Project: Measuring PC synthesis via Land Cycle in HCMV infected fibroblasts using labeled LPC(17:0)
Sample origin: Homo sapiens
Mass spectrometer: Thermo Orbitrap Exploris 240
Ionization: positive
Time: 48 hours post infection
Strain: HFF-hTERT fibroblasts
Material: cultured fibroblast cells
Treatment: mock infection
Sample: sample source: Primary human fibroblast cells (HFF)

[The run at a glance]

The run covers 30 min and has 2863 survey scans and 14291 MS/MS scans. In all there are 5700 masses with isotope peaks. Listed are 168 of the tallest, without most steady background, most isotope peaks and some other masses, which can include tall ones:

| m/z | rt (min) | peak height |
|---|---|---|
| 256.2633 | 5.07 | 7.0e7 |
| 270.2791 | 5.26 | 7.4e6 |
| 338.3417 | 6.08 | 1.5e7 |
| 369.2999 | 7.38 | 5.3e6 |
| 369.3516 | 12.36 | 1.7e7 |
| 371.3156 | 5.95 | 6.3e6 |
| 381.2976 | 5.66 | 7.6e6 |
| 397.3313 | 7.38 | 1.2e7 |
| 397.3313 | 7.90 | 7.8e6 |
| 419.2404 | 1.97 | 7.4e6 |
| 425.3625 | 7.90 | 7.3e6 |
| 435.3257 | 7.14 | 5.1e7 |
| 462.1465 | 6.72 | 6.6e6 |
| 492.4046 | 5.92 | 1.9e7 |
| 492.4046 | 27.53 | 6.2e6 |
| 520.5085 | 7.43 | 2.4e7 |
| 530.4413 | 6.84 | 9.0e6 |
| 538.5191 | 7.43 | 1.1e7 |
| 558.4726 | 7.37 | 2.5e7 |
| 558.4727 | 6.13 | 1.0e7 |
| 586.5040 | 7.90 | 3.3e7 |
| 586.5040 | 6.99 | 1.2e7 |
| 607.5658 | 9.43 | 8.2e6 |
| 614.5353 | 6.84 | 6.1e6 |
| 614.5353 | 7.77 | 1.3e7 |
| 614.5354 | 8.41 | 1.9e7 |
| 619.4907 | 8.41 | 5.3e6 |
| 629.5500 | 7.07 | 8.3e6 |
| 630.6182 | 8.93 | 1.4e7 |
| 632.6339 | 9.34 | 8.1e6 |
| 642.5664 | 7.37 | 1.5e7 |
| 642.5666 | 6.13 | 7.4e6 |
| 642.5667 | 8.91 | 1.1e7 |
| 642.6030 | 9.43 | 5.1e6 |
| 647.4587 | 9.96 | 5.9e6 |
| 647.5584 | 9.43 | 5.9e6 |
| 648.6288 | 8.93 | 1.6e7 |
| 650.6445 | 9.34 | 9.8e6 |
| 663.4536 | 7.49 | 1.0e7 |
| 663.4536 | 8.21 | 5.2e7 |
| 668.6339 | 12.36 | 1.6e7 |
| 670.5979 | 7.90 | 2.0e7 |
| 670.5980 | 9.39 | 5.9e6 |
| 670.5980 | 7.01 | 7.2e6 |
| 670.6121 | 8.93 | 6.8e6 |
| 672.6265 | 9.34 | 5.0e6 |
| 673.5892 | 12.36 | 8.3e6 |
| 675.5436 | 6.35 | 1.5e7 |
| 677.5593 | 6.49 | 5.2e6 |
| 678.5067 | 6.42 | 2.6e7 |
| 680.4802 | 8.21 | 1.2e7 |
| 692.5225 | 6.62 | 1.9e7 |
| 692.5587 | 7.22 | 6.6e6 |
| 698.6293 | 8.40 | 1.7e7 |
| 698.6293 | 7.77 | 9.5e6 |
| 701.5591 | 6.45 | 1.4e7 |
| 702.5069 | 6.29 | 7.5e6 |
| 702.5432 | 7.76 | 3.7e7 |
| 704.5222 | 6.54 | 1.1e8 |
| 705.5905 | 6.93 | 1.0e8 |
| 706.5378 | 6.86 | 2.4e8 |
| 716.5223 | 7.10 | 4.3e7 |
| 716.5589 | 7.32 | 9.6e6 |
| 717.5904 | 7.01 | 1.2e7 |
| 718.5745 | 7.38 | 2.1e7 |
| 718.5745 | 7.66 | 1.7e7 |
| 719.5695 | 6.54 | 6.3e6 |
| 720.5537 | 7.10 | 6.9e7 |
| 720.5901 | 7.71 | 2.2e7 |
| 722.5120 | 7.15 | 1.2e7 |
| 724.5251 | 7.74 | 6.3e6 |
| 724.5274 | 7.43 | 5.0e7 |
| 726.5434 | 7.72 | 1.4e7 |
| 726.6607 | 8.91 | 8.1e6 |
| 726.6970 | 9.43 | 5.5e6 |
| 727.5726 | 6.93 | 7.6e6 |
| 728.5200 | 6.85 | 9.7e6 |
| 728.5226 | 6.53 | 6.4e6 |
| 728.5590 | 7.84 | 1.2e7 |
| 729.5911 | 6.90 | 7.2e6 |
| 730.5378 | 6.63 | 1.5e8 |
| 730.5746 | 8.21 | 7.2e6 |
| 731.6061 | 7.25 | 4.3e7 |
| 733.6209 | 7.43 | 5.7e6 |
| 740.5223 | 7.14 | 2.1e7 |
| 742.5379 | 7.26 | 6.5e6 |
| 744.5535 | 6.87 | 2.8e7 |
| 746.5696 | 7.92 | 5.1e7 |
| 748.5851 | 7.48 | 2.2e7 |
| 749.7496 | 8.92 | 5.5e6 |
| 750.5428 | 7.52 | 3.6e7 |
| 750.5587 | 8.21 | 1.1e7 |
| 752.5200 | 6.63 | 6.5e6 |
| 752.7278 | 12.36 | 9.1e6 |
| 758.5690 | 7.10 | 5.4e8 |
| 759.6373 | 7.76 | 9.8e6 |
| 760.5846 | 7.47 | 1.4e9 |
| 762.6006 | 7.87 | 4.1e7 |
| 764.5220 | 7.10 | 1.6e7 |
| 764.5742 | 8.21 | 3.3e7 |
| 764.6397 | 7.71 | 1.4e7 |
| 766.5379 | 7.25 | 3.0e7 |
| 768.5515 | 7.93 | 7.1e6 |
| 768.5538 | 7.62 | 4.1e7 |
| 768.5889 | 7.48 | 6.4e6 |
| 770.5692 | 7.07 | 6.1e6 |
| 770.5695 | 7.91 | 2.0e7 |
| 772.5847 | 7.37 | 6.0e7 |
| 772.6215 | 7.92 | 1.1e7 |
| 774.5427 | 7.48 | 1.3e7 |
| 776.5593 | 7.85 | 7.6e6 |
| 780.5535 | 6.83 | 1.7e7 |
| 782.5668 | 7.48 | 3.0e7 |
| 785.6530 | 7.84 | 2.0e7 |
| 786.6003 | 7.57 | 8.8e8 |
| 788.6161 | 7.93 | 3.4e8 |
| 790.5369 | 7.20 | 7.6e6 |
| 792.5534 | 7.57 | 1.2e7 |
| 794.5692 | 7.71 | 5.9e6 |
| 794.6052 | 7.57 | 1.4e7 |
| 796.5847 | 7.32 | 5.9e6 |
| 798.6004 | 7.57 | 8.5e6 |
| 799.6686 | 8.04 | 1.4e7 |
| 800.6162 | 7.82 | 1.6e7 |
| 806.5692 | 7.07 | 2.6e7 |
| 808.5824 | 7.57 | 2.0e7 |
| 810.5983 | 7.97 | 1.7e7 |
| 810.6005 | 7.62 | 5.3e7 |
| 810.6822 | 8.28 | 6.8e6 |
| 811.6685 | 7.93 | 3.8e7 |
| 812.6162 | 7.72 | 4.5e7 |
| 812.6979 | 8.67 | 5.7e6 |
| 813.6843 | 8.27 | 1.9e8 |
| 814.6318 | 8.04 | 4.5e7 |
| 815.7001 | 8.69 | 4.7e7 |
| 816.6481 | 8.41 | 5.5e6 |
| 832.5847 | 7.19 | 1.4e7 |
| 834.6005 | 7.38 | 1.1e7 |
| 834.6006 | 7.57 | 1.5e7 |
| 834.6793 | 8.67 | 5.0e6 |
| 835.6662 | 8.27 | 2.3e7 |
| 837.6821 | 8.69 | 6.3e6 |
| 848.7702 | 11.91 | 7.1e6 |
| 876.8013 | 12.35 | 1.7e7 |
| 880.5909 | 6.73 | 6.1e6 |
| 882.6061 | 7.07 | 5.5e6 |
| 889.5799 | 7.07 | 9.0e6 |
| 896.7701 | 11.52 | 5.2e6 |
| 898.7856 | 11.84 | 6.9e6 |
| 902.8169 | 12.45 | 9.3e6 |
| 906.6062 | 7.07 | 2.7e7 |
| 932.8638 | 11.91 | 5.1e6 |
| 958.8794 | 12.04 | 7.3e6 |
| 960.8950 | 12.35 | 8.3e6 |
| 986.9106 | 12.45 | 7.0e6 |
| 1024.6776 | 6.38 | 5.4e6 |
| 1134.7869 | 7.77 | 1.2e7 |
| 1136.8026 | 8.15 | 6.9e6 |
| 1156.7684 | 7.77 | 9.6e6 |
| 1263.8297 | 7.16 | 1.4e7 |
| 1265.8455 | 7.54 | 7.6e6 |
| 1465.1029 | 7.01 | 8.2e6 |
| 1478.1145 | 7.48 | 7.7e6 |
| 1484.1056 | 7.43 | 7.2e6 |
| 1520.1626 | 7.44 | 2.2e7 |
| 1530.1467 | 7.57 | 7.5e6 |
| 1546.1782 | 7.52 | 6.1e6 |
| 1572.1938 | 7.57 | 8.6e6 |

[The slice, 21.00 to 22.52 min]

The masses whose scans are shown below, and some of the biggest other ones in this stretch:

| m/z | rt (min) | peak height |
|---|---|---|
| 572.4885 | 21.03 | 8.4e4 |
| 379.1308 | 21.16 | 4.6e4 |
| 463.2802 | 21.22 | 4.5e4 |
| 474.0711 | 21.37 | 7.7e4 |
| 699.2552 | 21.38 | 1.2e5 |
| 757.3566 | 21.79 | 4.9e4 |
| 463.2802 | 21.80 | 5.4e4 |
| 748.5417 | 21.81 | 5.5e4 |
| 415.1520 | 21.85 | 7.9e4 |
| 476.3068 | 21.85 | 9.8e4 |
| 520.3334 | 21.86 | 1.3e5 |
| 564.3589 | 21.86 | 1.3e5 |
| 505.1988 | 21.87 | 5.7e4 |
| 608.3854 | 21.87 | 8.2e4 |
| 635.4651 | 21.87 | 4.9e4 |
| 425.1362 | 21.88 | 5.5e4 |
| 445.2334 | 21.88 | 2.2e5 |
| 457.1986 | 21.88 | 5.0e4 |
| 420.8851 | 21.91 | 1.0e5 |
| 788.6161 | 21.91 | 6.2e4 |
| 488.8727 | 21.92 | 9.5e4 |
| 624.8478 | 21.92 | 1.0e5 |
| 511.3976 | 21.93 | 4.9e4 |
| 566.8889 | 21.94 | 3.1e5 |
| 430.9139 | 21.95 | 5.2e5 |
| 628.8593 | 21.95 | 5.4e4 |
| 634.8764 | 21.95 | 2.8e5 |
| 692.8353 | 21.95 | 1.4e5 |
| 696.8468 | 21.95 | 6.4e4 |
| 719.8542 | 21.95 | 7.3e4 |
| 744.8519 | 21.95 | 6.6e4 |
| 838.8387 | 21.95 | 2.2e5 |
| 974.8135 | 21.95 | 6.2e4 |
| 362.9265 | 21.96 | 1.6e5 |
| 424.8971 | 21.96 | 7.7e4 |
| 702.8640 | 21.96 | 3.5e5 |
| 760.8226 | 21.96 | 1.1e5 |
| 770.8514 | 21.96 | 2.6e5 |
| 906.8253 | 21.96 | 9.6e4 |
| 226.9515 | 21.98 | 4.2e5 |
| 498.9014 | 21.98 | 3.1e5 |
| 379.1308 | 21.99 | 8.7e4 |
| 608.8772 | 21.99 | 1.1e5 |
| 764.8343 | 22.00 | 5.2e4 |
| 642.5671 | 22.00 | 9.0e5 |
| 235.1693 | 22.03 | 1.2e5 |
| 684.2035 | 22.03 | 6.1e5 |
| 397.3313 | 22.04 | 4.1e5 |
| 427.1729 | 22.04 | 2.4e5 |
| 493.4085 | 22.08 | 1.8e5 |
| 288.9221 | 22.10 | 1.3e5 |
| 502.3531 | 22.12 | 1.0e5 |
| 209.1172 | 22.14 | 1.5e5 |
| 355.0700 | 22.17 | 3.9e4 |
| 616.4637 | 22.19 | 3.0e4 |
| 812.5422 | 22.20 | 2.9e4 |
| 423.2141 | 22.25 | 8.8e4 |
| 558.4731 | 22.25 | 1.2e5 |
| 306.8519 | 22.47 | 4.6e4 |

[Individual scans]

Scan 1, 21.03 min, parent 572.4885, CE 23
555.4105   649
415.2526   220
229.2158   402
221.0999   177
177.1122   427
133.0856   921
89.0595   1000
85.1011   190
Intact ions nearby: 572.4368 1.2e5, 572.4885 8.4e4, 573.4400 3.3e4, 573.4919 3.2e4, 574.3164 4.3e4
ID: Unassigned. The spectrum may be mixed.

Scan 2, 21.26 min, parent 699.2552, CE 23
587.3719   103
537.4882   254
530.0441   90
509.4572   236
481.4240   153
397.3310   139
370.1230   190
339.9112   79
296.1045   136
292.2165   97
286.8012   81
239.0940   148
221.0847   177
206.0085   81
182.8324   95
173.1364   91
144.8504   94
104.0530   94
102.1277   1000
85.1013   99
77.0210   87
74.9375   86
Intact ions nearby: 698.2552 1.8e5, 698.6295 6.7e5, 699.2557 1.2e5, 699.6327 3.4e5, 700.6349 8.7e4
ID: Not annotated. The spectrum may be mixed.

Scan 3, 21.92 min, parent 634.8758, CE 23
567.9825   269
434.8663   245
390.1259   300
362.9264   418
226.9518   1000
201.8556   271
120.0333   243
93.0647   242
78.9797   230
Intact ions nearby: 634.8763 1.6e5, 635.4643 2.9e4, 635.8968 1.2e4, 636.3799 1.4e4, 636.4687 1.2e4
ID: Likely salt cluster ion. (p = 0.65)

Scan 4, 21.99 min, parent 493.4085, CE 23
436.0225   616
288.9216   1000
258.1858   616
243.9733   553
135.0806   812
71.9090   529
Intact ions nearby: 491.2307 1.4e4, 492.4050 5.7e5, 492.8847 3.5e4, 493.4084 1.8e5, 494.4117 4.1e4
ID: Tentative composition C30H54NO4+. What was isolated is the M+1 isotope of that ion.

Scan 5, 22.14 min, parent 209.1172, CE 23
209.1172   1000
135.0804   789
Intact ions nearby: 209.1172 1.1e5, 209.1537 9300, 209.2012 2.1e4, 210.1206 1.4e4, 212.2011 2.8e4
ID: The ion is C12H17O3+. (p = 0.99).
Fragment ions: m/z 209.1172 precursor | m/z 135.0804 C9H11O+ (loss of C3H6O2)

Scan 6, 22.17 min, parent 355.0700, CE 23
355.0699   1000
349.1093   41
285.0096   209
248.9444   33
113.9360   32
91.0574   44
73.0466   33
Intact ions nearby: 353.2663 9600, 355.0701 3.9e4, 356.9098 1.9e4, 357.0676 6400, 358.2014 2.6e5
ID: Likely siloxane background ion. (p = 0.95)

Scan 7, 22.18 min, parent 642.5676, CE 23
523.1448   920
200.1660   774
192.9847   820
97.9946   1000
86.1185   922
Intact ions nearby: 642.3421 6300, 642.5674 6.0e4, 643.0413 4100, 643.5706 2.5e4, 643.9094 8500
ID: Tentative composition C38H76NO6+. This scan alone may not settle the call. Some main peaks are unassigned, so the spectrum may be mixed.

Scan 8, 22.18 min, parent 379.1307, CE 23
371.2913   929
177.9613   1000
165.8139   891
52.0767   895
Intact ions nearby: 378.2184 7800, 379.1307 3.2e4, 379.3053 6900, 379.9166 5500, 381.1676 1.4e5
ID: Tentative composition C21H24KO4+. This ion alone may not settle the call. Some main peaks are unassigned, so the spectrum may be mixed.

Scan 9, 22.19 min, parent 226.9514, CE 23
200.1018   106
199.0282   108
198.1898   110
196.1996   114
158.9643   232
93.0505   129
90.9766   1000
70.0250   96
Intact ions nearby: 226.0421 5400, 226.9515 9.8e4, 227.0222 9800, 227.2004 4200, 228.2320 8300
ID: Likely salt cluster ion. This scan alone may not settle the call. (p = 0.95)

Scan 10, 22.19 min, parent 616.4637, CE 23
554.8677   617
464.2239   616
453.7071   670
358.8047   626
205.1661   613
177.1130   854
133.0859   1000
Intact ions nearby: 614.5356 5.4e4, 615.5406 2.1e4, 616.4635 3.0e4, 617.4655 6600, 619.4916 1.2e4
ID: The ion is C30H66NO11+. This scan alone may not settle the call. Some main peaks are unassigned, so the spectrum may be mixed.

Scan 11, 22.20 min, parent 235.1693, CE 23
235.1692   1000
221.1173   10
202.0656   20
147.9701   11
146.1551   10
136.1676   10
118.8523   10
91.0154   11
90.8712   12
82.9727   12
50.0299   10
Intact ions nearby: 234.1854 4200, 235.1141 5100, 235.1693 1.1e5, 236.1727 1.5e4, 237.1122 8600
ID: Tentative composition C15H23O2+. This scan alone may not settle the call.

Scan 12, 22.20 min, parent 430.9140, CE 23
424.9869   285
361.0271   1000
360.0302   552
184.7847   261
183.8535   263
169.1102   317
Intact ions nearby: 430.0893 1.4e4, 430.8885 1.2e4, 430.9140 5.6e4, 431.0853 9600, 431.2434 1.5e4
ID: Likely salt cluster ion. This scan alone may not settle the call. (p = 0.81)

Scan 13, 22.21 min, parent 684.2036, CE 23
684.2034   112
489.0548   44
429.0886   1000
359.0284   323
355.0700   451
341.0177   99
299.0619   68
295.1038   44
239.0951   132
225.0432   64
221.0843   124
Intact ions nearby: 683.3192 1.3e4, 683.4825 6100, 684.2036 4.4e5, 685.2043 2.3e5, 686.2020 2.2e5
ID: Likely siloxane background ion. (p = 0.95)

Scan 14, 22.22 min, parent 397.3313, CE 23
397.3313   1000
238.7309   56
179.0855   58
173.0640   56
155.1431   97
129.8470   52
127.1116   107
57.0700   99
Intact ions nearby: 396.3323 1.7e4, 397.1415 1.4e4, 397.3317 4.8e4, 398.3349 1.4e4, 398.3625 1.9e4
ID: Tentative composition C24H45O4+. (p = 0.74).
Fragment ions: m/z 397.3313 precursor | m/z 155.1431 C10H19O+ | m/z 127.1116 C8H15O+ | m/z 57.0700 C4H9+

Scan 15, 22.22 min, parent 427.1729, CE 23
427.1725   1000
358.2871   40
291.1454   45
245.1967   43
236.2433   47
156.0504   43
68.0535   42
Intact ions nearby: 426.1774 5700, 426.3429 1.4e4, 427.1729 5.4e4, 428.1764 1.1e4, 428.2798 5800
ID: Tentative composition C22H28NaO7+. This ion alone may not settle the call.

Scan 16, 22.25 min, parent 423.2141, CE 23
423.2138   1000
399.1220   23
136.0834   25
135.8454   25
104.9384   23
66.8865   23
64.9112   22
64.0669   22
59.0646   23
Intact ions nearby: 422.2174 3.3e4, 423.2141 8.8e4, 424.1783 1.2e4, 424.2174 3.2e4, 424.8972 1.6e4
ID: Tentative composition C24H32NaO5+. This ion alone may not settle the call.

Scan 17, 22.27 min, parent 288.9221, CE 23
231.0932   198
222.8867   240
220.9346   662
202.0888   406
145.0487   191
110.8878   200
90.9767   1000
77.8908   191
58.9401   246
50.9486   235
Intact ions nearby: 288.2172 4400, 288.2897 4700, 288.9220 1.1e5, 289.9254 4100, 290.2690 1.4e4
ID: Likely inorganic or metal-containing ion. (p = 0.65)

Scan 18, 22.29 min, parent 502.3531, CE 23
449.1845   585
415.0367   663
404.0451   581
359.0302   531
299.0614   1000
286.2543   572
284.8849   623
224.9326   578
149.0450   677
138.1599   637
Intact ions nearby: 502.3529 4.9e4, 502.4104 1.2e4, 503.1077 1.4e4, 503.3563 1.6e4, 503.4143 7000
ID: Likely siloxane background ion. This scan alone may not settle the call. (p = 0.93)

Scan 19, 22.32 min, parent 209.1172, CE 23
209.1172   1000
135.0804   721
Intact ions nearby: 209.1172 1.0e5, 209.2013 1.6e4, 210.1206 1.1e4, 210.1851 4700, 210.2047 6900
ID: The ion is C12H17O3+. (p = 0.98).
Fragment ions: m/z 209.1172 precursor | m/z 135.0804 C9H11O+ (loss of C3H6O2)

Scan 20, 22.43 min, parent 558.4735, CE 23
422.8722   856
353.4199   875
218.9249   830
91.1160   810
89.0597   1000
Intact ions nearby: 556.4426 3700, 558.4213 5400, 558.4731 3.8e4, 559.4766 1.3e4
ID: Tentative composition C32H64NO6+. This scan alone may not settle the call. Some main peaks are unassigned, so the spectrum may be mixed.

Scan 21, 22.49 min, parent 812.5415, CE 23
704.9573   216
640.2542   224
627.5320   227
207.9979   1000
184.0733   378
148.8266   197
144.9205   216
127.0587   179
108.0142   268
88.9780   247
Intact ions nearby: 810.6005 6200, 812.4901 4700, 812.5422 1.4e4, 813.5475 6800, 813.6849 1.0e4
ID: Likely the lipid PS 38:4 (C44H78NO10P, [M+H]+). This scan alone may not settle the call. (p = 0.78).
Fragment ions: m/z 184.0733 C5H15NO4P+

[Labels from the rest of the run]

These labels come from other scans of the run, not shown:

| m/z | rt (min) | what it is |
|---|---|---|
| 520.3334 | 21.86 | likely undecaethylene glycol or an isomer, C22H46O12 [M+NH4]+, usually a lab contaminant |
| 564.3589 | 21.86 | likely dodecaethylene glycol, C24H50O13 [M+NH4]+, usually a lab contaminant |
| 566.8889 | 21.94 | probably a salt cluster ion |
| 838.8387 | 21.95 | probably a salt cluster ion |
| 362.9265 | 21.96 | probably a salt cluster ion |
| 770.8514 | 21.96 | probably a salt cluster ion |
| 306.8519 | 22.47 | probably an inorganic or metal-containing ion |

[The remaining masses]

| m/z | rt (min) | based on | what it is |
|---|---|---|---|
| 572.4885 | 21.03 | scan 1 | unlabelled |
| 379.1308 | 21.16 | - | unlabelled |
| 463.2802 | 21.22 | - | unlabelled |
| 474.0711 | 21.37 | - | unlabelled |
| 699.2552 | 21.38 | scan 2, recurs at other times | unlabelled (perhaps background, or a peak's tail) |
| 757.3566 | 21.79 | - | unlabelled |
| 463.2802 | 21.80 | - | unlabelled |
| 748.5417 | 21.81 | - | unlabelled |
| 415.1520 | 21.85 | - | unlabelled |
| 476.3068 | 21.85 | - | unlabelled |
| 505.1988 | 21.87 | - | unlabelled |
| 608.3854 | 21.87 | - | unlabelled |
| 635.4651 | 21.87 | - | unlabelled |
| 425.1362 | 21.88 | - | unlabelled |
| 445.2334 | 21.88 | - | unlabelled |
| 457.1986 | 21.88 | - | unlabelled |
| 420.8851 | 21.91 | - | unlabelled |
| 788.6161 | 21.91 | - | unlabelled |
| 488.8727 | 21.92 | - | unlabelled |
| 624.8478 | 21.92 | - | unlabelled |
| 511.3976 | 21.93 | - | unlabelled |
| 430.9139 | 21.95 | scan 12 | probably a salt cluster ion |
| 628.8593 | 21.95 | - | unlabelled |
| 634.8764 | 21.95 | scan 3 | probably a salt cluster ion |
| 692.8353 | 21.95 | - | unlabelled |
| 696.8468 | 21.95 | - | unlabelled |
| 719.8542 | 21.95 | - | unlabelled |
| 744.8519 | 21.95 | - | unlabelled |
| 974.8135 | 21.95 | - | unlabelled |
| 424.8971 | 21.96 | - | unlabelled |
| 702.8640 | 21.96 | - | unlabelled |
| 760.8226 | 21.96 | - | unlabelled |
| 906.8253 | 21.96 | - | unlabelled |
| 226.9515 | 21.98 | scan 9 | probably a salt cluster ion |
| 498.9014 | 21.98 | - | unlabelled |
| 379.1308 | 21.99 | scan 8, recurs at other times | tentatively C21H24KO4+ (the spectrum may be mixed) (perhaps background, or a peak's tail) |
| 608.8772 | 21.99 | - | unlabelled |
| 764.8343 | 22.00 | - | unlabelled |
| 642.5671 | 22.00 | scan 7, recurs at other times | tentatively C38H76NO6+ (the spectrum may be mixed) (perhaps background, or a peak's tail) |
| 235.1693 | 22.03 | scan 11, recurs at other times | tentatively C15H23O2+ (perhaps background, or a peak's tail) |
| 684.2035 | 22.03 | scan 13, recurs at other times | probably a siloxane background ion (perhaps background, or a peak's tail) |
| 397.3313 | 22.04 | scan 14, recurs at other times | tentatively C24H45O4+ (perhaps background, or a peak's tail) |
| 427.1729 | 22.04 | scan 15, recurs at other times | tentatively C22H28NaO7+ (perhaps background, or a peak's tail) |
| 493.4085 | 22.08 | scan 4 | perhaps an isotope peak of C30H54NO4+ |
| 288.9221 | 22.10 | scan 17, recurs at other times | probably an inorganic or metal-containing ion (perhaps background, or a peak's tail) |
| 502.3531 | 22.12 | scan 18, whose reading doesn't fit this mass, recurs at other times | unlabelled (perhaps background, or a peak's tail) |
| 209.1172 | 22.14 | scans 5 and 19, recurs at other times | C12H17O3+ (perhaps background, or a peak's tail) |
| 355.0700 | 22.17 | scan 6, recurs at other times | probably a siloxane background ion (perhaps background, or a peak's tail) |
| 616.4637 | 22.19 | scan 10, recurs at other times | probably C30H66NO11+ (the spectrum may be mixed) (perhaps background, or a peak's tail) |
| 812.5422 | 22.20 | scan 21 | likely PS 38:4, C44H78NO10P [M+H]+ |
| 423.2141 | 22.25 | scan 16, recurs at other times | tentatively C24H32NaO5+ (perhaps background, or a peak's tail) |
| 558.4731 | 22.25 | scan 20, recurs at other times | tentatively C32H64NO6+ (the spectrum may be mixed) (perhaps background, or a peak's tail) |